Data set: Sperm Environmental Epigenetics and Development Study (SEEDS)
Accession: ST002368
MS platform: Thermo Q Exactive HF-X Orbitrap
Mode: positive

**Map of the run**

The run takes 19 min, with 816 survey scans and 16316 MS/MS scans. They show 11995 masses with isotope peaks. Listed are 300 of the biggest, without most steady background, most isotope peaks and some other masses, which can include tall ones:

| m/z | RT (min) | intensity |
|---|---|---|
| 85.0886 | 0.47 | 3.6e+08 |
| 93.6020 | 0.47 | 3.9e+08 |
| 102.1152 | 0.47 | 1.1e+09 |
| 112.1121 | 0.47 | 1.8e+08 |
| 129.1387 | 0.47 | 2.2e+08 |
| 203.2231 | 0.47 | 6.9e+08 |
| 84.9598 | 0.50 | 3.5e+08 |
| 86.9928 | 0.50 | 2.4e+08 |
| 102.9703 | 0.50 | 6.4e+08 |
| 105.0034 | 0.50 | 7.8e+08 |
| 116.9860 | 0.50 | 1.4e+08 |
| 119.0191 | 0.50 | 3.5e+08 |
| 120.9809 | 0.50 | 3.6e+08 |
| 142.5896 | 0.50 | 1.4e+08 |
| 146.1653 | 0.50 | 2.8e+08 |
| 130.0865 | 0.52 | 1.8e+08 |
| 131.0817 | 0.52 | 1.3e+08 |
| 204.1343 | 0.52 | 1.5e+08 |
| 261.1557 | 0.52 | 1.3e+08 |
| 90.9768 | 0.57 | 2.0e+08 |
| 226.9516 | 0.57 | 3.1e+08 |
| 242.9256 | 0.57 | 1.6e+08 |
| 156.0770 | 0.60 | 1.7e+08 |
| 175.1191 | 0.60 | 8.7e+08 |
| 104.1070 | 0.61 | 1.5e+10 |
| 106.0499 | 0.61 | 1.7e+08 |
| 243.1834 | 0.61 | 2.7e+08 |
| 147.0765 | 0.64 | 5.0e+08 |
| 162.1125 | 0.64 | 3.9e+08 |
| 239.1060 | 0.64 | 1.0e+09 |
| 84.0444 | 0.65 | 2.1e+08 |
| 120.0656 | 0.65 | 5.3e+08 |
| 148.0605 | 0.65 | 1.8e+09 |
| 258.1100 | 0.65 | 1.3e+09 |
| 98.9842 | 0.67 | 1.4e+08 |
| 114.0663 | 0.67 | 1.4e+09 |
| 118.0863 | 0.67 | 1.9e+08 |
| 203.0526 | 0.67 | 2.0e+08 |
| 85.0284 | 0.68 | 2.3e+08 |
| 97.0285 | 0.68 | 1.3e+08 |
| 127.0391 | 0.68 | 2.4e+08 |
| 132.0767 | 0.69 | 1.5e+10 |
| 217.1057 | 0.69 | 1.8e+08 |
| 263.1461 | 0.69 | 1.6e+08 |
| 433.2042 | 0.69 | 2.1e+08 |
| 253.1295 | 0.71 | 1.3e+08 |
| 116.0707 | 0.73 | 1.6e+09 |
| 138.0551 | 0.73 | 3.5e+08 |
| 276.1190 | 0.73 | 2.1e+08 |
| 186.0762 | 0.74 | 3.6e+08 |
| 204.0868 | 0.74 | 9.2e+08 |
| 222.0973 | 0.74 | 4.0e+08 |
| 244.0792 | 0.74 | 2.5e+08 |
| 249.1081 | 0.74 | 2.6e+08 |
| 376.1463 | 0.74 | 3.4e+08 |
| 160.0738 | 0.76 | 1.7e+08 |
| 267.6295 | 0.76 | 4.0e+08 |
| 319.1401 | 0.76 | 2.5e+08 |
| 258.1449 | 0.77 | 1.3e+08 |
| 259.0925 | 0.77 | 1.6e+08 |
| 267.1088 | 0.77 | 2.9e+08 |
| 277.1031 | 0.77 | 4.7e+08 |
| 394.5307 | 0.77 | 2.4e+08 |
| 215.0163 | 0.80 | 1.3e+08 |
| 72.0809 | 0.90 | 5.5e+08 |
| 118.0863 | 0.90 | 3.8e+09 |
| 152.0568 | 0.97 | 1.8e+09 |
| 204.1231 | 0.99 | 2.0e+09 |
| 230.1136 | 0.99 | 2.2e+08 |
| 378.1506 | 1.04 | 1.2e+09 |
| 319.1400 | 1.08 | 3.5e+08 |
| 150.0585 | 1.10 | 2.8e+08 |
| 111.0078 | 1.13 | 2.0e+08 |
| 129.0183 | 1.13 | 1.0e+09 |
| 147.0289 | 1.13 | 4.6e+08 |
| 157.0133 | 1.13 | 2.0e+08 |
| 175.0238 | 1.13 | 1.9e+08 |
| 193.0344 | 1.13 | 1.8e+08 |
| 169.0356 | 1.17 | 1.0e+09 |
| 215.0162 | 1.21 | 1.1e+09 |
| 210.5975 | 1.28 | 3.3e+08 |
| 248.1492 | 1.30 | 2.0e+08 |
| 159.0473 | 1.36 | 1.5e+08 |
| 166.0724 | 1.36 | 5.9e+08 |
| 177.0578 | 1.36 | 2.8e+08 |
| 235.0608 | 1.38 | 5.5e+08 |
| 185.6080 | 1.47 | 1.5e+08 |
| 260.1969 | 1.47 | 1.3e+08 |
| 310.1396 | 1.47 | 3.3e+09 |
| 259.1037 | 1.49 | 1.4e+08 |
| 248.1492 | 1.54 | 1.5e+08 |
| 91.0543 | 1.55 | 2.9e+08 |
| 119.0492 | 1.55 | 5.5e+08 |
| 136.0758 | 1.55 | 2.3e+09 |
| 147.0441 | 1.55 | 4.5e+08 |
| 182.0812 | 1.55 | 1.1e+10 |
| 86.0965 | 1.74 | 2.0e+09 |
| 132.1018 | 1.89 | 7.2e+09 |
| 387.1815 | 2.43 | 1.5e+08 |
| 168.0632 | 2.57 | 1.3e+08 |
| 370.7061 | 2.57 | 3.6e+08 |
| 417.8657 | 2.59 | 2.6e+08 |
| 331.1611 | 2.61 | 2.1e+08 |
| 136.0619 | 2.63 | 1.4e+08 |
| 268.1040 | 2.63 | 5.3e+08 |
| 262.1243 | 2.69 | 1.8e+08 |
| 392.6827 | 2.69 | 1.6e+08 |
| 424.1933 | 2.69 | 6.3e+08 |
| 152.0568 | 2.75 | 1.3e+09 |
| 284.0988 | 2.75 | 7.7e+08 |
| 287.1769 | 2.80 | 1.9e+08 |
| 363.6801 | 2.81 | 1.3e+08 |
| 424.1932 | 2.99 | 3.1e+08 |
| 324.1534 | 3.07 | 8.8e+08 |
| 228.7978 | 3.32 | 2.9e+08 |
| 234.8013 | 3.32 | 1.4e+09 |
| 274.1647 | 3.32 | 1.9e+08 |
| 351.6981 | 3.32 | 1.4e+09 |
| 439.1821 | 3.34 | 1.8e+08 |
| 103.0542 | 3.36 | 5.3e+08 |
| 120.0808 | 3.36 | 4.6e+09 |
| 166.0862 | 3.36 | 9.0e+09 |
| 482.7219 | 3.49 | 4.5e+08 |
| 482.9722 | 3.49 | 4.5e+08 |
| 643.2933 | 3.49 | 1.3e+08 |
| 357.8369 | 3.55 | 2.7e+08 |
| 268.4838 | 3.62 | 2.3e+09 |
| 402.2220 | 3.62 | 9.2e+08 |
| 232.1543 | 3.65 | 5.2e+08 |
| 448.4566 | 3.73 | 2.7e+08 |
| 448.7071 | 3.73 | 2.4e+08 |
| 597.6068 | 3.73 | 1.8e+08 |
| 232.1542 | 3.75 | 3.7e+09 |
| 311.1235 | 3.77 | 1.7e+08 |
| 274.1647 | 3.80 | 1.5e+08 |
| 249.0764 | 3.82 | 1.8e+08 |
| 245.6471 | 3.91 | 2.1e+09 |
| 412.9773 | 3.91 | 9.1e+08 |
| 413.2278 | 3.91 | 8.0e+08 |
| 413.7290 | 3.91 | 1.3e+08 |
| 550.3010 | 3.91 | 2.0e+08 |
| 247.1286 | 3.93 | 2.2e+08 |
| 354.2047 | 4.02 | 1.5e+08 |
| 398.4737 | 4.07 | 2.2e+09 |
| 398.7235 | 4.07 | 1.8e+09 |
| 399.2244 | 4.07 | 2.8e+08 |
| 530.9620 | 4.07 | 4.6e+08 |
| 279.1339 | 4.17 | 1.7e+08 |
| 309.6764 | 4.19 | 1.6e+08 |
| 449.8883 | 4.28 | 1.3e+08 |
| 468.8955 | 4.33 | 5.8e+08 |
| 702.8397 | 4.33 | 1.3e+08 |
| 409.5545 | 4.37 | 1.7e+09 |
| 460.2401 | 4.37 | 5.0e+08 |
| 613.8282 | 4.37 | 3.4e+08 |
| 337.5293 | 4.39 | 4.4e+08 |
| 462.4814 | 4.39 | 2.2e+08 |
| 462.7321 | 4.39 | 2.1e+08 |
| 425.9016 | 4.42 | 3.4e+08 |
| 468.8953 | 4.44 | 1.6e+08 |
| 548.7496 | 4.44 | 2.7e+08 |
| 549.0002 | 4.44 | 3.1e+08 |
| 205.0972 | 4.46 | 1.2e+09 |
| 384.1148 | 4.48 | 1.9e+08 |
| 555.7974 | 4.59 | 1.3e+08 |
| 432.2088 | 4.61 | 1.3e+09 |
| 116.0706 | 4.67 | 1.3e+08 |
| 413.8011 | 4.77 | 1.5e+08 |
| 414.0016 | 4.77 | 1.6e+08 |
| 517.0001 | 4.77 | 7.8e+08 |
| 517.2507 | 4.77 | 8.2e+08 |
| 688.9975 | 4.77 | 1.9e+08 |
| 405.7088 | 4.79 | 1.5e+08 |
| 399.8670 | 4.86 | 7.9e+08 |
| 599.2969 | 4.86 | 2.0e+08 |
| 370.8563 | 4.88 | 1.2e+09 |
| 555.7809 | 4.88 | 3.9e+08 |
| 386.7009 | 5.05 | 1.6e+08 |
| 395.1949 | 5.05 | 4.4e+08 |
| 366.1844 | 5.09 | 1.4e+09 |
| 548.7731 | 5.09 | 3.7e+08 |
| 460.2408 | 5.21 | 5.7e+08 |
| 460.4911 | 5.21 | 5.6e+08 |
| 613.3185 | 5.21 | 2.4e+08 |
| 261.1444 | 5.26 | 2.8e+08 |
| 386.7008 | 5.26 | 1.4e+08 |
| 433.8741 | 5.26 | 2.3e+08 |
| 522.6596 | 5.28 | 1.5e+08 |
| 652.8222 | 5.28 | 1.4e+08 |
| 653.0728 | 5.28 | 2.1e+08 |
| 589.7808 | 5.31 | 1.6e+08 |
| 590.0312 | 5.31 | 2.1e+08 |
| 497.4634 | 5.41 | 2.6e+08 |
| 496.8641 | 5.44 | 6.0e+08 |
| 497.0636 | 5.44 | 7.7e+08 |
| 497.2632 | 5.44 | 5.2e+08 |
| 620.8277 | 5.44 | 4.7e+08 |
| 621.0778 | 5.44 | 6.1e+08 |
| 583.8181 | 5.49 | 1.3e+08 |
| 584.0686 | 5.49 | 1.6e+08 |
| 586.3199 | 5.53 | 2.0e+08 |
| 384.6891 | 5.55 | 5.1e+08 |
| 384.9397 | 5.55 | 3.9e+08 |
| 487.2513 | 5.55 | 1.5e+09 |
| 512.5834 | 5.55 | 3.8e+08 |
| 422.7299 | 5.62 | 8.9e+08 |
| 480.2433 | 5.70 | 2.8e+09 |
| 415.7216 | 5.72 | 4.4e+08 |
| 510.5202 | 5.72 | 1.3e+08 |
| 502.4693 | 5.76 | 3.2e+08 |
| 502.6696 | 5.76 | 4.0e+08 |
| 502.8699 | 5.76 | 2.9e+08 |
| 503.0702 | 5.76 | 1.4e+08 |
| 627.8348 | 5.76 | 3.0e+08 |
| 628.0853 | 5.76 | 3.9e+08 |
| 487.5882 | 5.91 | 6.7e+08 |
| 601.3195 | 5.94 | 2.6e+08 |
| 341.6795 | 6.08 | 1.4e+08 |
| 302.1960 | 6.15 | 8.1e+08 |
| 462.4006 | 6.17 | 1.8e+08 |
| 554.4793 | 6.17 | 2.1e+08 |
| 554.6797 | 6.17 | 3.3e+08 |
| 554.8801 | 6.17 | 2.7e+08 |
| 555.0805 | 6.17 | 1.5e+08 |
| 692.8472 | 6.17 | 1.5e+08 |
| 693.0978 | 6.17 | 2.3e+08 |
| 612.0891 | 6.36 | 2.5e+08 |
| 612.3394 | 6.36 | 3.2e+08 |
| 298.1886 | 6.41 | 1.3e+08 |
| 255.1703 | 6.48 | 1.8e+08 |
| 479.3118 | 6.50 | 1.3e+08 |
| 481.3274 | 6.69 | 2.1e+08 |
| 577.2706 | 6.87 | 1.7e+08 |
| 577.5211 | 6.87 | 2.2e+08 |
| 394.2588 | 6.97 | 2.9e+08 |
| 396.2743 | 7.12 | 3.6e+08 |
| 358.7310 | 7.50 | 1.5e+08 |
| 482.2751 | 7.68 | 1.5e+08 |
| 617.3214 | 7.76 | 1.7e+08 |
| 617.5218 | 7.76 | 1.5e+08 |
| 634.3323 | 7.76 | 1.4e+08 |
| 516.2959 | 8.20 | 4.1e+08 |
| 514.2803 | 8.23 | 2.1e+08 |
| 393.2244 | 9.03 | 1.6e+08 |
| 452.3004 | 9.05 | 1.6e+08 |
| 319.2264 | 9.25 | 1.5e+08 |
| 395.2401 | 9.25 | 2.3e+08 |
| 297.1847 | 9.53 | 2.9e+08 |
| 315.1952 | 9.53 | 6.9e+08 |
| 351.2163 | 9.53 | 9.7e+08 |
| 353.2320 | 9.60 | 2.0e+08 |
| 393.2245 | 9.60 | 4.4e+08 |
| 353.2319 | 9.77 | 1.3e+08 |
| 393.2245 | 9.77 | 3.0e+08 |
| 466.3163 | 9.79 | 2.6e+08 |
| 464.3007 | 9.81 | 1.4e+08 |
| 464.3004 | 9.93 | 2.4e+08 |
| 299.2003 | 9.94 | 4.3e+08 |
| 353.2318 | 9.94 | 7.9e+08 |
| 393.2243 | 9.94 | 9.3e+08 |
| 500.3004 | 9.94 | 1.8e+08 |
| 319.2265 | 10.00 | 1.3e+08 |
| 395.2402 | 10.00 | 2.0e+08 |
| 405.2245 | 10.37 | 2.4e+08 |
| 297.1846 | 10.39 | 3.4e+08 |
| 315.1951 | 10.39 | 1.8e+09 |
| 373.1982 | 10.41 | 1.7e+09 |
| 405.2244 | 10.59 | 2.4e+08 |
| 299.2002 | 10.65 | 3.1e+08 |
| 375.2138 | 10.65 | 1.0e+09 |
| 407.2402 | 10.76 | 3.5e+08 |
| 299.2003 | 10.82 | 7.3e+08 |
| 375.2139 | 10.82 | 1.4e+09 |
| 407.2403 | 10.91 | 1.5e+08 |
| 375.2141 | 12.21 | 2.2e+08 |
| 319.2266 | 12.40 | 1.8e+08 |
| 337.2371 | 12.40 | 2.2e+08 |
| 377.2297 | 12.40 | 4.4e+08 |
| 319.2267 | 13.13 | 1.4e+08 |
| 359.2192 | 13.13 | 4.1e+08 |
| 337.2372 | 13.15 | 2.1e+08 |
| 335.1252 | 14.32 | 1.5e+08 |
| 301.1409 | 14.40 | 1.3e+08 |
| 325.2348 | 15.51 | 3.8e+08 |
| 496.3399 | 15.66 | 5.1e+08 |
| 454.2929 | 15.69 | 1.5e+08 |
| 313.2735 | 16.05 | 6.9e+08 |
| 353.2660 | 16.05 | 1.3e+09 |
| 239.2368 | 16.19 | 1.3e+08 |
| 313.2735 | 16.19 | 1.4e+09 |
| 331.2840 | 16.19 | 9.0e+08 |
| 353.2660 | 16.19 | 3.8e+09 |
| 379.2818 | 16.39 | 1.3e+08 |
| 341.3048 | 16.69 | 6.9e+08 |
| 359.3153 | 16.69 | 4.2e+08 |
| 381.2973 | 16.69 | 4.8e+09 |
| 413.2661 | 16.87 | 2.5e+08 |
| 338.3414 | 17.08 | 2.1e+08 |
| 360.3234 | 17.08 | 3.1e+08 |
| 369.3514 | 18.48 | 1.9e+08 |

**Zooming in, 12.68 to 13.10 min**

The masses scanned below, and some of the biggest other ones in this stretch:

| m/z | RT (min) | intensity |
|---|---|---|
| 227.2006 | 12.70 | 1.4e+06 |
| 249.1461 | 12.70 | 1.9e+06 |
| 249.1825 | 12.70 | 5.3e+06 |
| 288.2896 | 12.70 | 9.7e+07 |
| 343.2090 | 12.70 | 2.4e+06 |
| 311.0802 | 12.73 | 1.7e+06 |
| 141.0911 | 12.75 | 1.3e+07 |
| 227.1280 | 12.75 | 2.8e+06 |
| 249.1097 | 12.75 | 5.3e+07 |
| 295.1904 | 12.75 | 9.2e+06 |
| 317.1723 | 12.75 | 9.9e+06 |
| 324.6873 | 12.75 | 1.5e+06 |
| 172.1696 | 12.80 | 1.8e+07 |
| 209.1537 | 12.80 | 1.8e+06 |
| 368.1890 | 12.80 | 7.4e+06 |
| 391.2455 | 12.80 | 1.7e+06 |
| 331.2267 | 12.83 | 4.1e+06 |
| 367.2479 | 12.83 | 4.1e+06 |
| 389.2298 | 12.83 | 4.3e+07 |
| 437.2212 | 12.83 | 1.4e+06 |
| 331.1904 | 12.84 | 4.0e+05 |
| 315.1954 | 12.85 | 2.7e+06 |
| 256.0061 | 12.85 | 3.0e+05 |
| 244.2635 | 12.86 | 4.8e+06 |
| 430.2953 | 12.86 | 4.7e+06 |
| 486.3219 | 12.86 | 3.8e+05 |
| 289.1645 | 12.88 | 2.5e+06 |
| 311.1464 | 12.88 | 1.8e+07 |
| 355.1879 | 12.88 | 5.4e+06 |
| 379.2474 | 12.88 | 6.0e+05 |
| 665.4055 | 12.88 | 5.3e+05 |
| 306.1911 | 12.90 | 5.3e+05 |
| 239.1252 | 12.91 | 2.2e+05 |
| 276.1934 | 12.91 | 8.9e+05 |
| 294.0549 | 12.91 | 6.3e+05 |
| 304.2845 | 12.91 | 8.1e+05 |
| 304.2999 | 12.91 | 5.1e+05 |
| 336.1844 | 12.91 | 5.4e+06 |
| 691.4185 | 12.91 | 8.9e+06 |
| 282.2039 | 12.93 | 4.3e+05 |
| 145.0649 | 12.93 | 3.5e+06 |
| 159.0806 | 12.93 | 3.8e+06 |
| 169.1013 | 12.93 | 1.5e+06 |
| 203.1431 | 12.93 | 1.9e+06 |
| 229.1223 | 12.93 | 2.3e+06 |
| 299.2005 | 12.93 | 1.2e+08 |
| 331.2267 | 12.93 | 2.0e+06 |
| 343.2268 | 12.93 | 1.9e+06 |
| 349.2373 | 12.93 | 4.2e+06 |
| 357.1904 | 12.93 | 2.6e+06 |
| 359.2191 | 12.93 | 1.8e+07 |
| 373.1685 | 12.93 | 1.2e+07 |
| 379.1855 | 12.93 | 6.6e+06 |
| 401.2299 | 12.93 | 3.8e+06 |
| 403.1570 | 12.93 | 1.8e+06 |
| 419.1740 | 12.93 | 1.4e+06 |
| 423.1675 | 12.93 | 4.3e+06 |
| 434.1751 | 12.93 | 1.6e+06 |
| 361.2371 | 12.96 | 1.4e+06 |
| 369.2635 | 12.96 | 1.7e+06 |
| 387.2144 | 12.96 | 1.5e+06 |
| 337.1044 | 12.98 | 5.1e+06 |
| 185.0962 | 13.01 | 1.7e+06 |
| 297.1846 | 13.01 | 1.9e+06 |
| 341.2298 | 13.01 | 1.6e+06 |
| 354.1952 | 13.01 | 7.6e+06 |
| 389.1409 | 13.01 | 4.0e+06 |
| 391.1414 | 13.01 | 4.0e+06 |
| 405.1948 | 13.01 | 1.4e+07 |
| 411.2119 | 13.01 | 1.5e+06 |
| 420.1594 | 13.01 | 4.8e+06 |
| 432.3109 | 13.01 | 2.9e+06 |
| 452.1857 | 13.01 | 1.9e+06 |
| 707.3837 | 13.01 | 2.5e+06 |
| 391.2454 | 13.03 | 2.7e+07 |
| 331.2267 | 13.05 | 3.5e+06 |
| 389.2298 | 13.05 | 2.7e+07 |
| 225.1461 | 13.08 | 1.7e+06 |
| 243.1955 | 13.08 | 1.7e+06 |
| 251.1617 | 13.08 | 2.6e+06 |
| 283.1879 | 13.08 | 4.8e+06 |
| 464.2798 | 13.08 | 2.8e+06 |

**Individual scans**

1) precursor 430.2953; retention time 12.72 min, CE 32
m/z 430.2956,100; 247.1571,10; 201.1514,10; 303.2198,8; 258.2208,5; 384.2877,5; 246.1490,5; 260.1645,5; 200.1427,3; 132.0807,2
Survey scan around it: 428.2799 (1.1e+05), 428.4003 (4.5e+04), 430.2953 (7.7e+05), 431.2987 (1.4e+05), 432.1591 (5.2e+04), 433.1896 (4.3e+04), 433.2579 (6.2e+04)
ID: Composition C26H40NO4+; not identified further.
Assigned peaks:
132.0807 C9H10N+
200.1427 C14H18N+
201.1514 C14H19N+•
246.1490 C15H20NO2+ (C11H20O2 lost)
247.1571 C15H21NO2+•
260.1645 C16H22NO2+ (C10H18O2 lost)
303.2198 C19H29NO2+•
430.2956 precursor

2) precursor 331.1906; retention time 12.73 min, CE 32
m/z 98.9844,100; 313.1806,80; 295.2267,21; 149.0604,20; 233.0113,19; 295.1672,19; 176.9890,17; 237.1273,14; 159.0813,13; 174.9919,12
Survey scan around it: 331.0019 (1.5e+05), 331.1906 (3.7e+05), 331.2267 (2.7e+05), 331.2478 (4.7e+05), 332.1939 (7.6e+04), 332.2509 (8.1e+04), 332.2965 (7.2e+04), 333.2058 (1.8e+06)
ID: Composition C20H27O4+; not identified further. The spectrum may be mixed.

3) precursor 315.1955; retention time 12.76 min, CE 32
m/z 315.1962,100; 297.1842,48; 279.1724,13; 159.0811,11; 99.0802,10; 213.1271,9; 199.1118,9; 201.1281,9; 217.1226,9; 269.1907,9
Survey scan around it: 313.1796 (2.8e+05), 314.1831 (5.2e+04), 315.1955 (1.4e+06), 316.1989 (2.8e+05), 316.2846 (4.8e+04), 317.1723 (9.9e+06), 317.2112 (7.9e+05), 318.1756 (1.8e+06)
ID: Composition C20H27O3+; not identified further. Possibly formed in the source.
Assigned peaks:
99.0802 C6H11O+
159.0811 C11H11O+ (C9H16O2 lost)
199.1118 C14H15O+ (C6H12O2 lost)
201.1281 C14H17O+ (C6H10O2 lost)
213.1271 C15H17O+ (C5H10O2 lost)
217.1226 C14H17O2+ (C6H10O lost)
269.1907 C19H25O+ (CH2O2 lost)
297.1842 C20H25O2+ (H2O lost)
315.1962 precursor

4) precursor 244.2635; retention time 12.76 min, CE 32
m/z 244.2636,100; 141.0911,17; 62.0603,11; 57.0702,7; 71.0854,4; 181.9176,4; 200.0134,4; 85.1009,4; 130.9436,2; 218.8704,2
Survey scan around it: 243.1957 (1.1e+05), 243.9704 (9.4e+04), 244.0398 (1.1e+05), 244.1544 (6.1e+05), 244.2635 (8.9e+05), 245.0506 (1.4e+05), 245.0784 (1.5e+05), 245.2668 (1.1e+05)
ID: Ion formula probably C15H34NO+. The spectrum may be mixed.

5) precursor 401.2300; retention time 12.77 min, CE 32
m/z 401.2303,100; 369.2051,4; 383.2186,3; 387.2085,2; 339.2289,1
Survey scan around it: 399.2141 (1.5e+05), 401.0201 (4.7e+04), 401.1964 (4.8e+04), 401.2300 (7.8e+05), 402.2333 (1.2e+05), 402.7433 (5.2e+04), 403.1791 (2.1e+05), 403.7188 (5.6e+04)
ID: C22H34NaO5+; most likely C22H34O5 as [M+Na]+. No structure assigned.
Assigned peaks:
339.2289 C21H32NaO2+ (CH2O3 lost)
369.2051 C21H30NaO4+ (CH4O lost)
383.2186 C22H32NaO4+ (H2O lost)
401.2303 precursor

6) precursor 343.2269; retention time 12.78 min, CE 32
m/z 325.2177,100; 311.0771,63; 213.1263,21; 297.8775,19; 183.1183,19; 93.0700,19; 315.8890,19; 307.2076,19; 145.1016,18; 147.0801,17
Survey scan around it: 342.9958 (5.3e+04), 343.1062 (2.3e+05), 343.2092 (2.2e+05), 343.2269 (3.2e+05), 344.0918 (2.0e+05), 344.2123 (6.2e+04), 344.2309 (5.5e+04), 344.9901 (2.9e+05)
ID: Composition C22H31O3+; not identified further.
Assigned peaks:
93.0700 C7H9+
145.1016 C11H13+ (C11H18O3 lost)
147.0801 C10H11O+ (C12H20O2 lost)
325.2177 C22H29O2+ (H2O lost)
Ranked candidates:
Iloprost, CC#CCC(C)C(O)C=CC1C(O)CC2CC(=CCCCC(=O)O)CC21 as [M+H-H2O]+, p=0.10
CC12CCC3C(CC(=O)C45CC4CCC35C)C1CCC21CCC(=O)O1 as [M+H]+, p=0.04
CC12CCC3C(CC(O)C45CC4CCC35C)C1CCC21C=CC(=O)O1 as [M+H]+, p=0.03
other, p=0.83

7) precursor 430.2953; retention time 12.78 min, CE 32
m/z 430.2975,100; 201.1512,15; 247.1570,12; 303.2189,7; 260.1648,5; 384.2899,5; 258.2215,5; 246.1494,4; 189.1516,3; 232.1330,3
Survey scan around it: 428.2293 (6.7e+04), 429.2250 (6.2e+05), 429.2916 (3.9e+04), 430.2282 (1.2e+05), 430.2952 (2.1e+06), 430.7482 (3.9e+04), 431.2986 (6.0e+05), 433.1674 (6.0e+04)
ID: Composition C26H40NO4+; not identified further.
Assigned peaks:
189.1516 C13H19N+•
201.1512 C14H19N+•
232.1330 C14H18NO2+ (C12H22O2 lost)
246.1494 C15H20NO2+ (C11H20O2 lost)
247.1570 C15H21NO2+•
258.2215 C18H28N+ (C8H12O4 lost)
260.1648 C16H22NO2+ (C10H18O2 lost)
303.2189 C19H29NO2+•
384.2899 C25H38NO2+ (CH2O2 lost)
430.2975 precursor

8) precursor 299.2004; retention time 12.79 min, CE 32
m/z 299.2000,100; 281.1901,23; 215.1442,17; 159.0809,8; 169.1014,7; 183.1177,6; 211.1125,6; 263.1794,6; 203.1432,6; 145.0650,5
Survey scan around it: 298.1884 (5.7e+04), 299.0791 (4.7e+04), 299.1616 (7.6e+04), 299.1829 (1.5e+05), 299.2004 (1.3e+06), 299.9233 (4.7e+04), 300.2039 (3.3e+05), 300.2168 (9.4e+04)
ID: Composition C20H27O2+; not identified further. Possibly formed in the source.
Assigned peaks:
145.0650 C10H9O+ (C10H18O lost)
159.0809 C11H11O+ (C9H16O lost)
169.1014 C13H13+ (C7H14O2 lost)
183.1177 C14H15+ (C6H12O2 lost)
203.1432 C14H19O+ (C6H8O lost)
211.1125 C15H15O+ (C5H12O lost)
215.1442 C15H19O+ (C5H8O lost)
263.1794 C20H23+ (2 H2O lost)
281.1901 C20H25O+ (H2O lost)
299.2000 precursor

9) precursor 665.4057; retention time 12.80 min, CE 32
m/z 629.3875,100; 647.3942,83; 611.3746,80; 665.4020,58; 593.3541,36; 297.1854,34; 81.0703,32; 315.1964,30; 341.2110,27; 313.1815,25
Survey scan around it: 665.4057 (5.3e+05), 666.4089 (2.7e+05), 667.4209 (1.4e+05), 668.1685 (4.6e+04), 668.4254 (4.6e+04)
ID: Ion formula probably C40H57O8+.
Assigned peaks:
81.0703 C6H9+
297.1854 C20H25O2+
315.1964 C20H27O3+
341.2110 C22H29O3+
611.3746 C40H51O5+ (3 H2O lost)
647.3942 C40H55O7+ (H2O lost)
665.4020 precursor

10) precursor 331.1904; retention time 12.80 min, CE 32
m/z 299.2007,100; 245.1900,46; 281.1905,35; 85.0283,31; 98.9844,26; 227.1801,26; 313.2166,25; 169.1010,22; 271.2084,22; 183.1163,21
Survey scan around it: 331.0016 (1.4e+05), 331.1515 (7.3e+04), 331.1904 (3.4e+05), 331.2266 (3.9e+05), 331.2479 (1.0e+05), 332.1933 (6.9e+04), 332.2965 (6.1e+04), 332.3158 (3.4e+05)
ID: Composition C20H27O4+; not identified further. This scan alone may not settle the call. The spectrum may be mixed.

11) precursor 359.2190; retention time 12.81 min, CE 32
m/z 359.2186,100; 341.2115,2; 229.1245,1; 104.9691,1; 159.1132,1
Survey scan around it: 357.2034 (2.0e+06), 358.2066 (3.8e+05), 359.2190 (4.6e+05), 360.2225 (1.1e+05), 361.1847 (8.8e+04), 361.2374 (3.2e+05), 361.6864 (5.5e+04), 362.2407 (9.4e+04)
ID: Ion formula probably C20H32NaO4+. This scan alone may not settle the call.

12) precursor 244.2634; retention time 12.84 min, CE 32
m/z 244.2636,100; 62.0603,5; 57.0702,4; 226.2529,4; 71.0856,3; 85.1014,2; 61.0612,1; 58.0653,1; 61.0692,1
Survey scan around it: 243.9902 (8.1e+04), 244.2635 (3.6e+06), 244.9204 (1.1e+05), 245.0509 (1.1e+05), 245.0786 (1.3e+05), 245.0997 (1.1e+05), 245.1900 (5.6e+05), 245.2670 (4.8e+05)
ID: C15H34NO+; most likely C15H33NO as [M+H]+. No structure assigned.
Assigned peaks:
57.0702 C4H9+ (C11H25NO lost)
58.0653 C3H8N+ (C12H26O lost)
62.0603 C2H8NO+ (C13H26 lost)
71.0856 C5H11+ (C10H23NO lost)
85.1014 C6H13+ (C9H21NO lost)
226.2529 C15H32N+ (H2O lost)
244.2636 precursor
Ranked candidates for C15H33NO [M+H]+:
2-(tridecan-2-ylamino)ethanol, CCCCCCCCCCCC(C)NCCO, p=0.15
other, p=0.85

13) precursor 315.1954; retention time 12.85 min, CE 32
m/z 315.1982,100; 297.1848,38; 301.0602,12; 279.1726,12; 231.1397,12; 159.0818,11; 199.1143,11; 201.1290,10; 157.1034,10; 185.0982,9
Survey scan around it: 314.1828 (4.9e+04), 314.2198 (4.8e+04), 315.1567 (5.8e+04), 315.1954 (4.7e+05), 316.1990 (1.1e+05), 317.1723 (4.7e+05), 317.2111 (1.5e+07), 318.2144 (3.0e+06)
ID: Precursor loses H2O to 297.1848.

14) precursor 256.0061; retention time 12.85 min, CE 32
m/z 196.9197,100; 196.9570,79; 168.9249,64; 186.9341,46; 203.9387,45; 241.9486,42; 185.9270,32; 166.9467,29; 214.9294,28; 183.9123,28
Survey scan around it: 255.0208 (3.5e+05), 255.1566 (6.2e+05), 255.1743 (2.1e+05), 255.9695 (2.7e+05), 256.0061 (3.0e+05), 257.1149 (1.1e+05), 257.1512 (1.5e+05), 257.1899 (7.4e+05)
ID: Reads as inorganic or metal-containing ion.

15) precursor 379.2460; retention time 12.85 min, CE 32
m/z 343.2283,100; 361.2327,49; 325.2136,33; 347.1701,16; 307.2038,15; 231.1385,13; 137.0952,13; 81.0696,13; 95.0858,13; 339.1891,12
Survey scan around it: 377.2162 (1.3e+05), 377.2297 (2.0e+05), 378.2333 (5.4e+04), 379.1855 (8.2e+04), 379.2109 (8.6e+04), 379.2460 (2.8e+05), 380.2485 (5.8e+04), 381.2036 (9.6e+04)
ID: Precursor loses 3 H2O to 325.2136. Low-mass fragments fit 95.0858 C7H11+, 81.0696 C6H9+.

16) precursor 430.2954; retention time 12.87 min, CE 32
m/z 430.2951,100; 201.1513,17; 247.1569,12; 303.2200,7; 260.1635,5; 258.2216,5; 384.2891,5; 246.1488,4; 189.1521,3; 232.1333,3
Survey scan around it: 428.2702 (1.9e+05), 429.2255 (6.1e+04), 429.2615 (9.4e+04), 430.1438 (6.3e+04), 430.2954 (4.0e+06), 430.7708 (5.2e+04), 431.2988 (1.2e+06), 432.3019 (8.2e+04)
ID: Composition C26H40NO4+; not identified further.
Assigned peaks:
189.1521 C13H19N+•
201.1513 C14H19N+•
232.1333 C14H18NO2+ (C12H22O2 lost)
246.1488 C15H20NO2+ (C11H20O2 lost)
247.1569 C15H21NO2+•
258.2216 C18H28N+ (C8H12O4 lost)
303.2200 C19H29NO2+•
384.2891 C25H38NO2+ (CH2O2 lost)
430.2951 precursor

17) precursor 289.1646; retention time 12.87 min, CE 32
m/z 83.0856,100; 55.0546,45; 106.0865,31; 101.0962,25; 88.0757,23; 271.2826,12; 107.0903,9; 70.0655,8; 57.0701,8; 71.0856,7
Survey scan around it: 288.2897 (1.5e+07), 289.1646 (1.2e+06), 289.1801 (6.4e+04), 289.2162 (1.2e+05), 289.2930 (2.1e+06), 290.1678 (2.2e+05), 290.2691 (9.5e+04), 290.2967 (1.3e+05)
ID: Ion formula probably C14H25O6+. The spectrum may be mixed.
Assigned peaks:
55.0546 C4H7+
57.0701 C4H9+
71.0856 C5H11+
83.0856 C6H11+
101.0962 C6H13O+ (C8H12O5 lost)
Ranked candidates:
1,3,10,12-tetraoxacyclooctadecane-2,11-dione, O=C1OCCCCCCOC(=O)OCCCCCCO1 as [M+H]+, p=0.33
4-methyl-4-propan-2-yl-1,3-dioxolan-2-one, CC(C)C1(C)COC(=O)O1 as [2M+H]+, p=0.04
other, p=0.63

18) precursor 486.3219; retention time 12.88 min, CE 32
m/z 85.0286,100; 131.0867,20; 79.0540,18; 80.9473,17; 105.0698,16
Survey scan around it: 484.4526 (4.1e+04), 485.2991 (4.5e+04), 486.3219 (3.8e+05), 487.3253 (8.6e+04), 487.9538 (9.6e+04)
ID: Low-mass fragments fit 105.0698 C8H9+, 85.0286 C4H5O2+, 79.0540 C6H7+.

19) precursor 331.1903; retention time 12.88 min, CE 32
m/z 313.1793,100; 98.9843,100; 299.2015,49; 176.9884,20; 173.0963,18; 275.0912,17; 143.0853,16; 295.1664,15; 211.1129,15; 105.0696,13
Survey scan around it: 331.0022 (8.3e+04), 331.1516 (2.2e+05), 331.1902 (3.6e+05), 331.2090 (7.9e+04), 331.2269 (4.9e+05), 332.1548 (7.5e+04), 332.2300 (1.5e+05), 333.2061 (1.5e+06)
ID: Ion formula probably C20H27O4+. The spectrum may be mixed.

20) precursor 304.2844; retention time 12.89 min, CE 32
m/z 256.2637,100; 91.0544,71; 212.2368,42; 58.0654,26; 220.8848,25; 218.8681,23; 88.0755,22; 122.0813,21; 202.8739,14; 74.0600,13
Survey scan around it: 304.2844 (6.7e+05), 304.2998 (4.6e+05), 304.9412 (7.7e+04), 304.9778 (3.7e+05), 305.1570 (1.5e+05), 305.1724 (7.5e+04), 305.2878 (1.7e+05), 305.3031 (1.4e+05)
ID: Candidate ion formulas, none certain: C17H38NO3+, score 0.87. Under C17H38NO3+: assigned product ions: 256.2637 C16H34NO+, 212.2368 C14H30N+, 122.0813 C4H12NO3+, 91.0544 C7H7+, 88.0755 C4H10NO+, 74.0600 C3H8NO+, 58.0654 C3H8N+. The spectrum may be mixed.

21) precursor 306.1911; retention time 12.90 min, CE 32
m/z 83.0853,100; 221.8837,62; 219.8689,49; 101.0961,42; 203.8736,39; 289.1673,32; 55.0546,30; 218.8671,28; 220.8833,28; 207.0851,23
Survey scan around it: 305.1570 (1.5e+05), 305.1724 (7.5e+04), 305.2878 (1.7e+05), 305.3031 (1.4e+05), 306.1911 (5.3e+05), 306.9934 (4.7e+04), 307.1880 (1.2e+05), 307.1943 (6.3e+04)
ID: Composition C14H28NO6+; not identified further. Another ion of the same compound would help confirm this.

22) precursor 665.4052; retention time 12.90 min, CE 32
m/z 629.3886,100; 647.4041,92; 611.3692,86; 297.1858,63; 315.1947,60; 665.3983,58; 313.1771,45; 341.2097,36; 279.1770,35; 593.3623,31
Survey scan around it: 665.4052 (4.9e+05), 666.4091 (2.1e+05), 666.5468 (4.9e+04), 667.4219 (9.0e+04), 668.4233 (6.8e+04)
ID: No annotation.

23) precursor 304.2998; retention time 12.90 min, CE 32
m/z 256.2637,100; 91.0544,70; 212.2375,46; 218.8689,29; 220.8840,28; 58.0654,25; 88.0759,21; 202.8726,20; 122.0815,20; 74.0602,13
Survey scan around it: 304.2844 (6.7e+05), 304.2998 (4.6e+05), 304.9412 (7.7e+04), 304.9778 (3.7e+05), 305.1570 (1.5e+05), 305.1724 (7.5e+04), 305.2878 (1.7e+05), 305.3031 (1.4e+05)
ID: Low-mass fragments fit 91.0544 C7H7+, 88.0759 C4H10NO+, 74.0602 C3H8NO+, 58.0654 C3H8N+. Possible markers: 91.0544 (benzyl or tropylium). The spectrum may be mixed.

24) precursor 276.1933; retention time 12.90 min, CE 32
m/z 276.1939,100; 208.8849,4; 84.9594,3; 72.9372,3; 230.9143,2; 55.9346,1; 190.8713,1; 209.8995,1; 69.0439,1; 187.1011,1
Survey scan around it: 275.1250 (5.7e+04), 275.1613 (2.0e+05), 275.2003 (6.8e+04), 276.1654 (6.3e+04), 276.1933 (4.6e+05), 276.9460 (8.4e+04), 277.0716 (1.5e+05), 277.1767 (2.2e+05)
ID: Reads as inorganic or metal-containing ion.

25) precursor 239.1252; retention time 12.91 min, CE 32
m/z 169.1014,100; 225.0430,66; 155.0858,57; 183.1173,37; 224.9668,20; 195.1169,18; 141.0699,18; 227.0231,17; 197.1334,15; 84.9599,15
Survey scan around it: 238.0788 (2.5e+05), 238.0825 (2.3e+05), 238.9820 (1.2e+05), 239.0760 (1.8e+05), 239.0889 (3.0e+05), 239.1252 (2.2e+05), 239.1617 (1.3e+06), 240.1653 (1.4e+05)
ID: Ion formula probably C11H20NaO4+. This scan alone may not settle the call. The spectrum may be mixed.

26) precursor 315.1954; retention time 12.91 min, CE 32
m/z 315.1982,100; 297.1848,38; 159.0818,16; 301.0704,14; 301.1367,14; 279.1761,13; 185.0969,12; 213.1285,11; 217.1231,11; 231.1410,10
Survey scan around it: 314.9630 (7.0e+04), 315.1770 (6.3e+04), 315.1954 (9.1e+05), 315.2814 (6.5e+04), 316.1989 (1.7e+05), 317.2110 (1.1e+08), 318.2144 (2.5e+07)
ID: Precursor loses H2O to 297.1848.

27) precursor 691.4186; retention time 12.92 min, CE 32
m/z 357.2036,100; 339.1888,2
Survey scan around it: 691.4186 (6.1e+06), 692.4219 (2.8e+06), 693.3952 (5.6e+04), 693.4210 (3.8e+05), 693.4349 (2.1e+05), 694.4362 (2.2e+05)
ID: Ion formula probably C40H60NaO8+.
Assigned peaks:
357.2036 C20H30NaO4+

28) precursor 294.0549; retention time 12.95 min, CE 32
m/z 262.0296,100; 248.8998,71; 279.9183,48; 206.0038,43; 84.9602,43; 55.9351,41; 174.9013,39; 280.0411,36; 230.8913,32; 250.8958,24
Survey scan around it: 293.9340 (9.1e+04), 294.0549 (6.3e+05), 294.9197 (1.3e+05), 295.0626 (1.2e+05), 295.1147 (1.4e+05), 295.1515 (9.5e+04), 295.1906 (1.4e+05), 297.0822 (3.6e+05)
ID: Reads as inorganic or metal-containing ion.

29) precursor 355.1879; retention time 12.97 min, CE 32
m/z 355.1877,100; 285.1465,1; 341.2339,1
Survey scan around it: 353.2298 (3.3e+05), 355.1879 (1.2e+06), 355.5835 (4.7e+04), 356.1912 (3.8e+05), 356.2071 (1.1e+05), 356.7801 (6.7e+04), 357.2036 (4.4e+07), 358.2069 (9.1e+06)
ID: Ion formula probably C20H28NaO4+.
Assigned peaks:
285.1465 C16H22NaO3+ (C4H6O lost)
355.1877 precursor

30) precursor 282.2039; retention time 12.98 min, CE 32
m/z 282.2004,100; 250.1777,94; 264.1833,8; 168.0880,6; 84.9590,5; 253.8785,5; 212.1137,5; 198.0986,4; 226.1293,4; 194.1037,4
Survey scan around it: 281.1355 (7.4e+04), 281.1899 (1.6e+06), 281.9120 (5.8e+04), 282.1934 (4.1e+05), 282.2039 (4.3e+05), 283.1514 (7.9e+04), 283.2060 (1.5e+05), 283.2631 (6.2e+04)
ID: Precursor loses CH4O to 250.1777. Low-mass fragments fit 168.0880 C6H10N5O+. The spectrum may be mixed.

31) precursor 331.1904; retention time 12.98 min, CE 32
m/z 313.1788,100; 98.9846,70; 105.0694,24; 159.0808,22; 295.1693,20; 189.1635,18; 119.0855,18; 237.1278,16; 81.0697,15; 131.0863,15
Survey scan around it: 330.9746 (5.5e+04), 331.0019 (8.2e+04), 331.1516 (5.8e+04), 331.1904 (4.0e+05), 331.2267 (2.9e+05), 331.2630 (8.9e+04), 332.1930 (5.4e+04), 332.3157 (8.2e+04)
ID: Low-mass fragments fit 119.0855 C9H11+, 105.0694 C8H9+, 81.0697 C6H9+. The spectrum may be mixed.

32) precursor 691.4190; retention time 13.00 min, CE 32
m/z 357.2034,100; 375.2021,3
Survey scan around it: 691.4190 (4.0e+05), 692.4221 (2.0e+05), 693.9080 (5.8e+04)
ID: Ion formula probably C40H60NaO8+.
Assigned peaks:
357.2034 C20H30NaO4+

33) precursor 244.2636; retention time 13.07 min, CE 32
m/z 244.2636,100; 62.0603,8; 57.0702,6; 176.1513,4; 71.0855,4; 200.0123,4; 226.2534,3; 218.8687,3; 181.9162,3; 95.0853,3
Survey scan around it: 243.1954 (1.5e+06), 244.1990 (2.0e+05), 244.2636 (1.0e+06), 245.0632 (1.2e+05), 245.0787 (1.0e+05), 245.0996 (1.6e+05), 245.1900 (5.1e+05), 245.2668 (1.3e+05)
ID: C15H34NO+; most likely C15H33NO as [M+H]+. No structure assigned.

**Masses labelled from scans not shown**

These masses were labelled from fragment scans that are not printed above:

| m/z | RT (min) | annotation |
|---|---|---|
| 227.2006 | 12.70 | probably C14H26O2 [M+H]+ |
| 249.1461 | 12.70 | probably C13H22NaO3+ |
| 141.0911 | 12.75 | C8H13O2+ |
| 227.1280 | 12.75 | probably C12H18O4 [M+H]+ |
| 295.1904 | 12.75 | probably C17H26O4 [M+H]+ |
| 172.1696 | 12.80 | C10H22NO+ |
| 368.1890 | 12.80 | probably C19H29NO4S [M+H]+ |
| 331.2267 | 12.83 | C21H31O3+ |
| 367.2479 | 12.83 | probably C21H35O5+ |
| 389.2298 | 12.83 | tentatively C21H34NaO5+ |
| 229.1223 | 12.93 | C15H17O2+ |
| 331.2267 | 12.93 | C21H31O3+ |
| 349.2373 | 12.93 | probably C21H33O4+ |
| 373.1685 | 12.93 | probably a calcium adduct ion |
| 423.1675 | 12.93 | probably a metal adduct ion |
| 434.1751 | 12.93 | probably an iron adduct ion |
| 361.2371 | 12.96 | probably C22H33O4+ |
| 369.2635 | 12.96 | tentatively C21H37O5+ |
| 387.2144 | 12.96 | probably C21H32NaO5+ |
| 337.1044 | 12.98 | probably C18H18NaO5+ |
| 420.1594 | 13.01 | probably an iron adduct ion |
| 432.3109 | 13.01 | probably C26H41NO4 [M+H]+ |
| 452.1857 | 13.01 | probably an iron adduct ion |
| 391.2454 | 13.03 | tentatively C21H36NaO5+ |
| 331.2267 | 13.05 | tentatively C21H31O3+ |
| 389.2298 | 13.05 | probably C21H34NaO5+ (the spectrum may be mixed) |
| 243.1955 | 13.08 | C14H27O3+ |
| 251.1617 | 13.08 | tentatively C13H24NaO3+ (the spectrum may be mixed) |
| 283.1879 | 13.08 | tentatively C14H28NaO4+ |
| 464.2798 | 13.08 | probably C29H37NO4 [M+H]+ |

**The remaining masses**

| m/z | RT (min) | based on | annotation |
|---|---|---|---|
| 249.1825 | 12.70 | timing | probably [M+Na]+ of the molecule that gives 227.2006 (C14H26O2) |
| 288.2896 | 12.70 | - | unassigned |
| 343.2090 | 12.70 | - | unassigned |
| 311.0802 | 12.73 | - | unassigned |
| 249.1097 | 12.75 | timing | probably [M+Na]+ of the molecule that gives 227.1280 (C12H18O4) |
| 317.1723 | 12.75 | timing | probably [M+Na]+ of the molecule that gives 295.1904 (C17H26O4) |
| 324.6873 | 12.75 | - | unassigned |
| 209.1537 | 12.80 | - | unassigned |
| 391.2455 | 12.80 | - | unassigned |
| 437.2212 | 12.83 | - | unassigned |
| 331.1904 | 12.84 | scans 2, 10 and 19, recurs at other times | probably C20H27O4+ (the spectrum may be mixed) (perhaps background, or a peak's tail) |
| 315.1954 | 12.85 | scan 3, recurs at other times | C20H27O3+ (perhaps background, or a peak's tail) |
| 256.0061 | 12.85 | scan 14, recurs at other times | probably an inorganic or metal-containing ion (perhaps background, or a peak's tail) |
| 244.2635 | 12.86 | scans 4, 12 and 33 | probably C15H33NO [M+H]+ |
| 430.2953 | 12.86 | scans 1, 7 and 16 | C26H40NO4+ |
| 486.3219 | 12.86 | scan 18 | unassigned |
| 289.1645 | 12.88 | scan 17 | tentatively C14H25O6+ (the spectrum may be mixed) |
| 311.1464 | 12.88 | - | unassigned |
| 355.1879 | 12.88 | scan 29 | tentatively C20H28NaO4+ |
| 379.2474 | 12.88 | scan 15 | unassigned |
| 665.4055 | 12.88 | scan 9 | tentatively C40H57O8+ |
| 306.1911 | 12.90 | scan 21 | probably C14H28NO6+ |
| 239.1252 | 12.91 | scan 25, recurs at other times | tentatively C11H20NaO4+ (the spectrum may be mixed) (perhaps background, or a peak's tail) |
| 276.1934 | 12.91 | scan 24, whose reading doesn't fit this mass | unassigned |
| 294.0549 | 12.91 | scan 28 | probably an inorganic or metal-containing ion |
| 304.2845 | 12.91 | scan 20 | unassigned |
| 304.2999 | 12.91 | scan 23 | unassigned |
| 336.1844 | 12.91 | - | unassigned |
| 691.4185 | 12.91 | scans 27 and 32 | tentatively C40H60NaO8+ |
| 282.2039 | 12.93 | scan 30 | unassigned |
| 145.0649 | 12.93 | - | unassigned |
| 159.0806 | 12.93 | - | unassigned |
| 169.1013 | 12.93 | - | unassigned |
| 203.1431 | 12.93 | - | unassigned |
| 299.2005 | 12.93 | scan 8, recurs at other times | C20H27O2+ (perhaps background, or a peak's tail) |
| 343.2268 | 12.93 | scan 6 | C22H31O3+ |
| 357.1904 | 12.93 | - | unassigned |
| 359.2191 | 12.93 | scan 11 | tentatively C20H32NaO4+ |
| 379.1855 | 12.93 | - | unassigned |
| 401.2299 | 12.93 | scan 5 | probably C22H34O5 [M+Na]+ |
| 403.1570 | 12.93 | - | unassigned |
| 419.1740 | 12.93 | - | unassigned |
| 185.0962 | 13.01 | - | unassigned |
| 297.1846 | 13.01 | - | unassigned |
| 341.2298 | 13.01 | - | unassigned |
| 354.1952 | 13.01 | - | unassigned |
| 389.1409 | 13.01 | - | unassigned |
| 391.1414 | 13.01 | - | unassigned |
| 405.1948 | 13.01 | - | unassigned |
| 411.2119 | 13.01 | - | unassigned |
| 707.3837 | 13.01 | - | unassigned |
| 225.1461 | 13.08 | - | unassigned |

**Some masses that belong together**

- At 12.70 min, 2 masses probably come from one molecule, C14H26O2: 227.2006 [M+H]+ and 249.1825 [M+Na]+.
- At 12.75 min, 2 masses probably come from one molecule, C17H26O4: 295.1904 [M+H]+ and 317.1723 [M+Na]+.
- At 12.75 min, 2 masses probably come from one molecule, C12H18O4: 227.1280 [M+H]+ and 249.1097 [M+Na]+.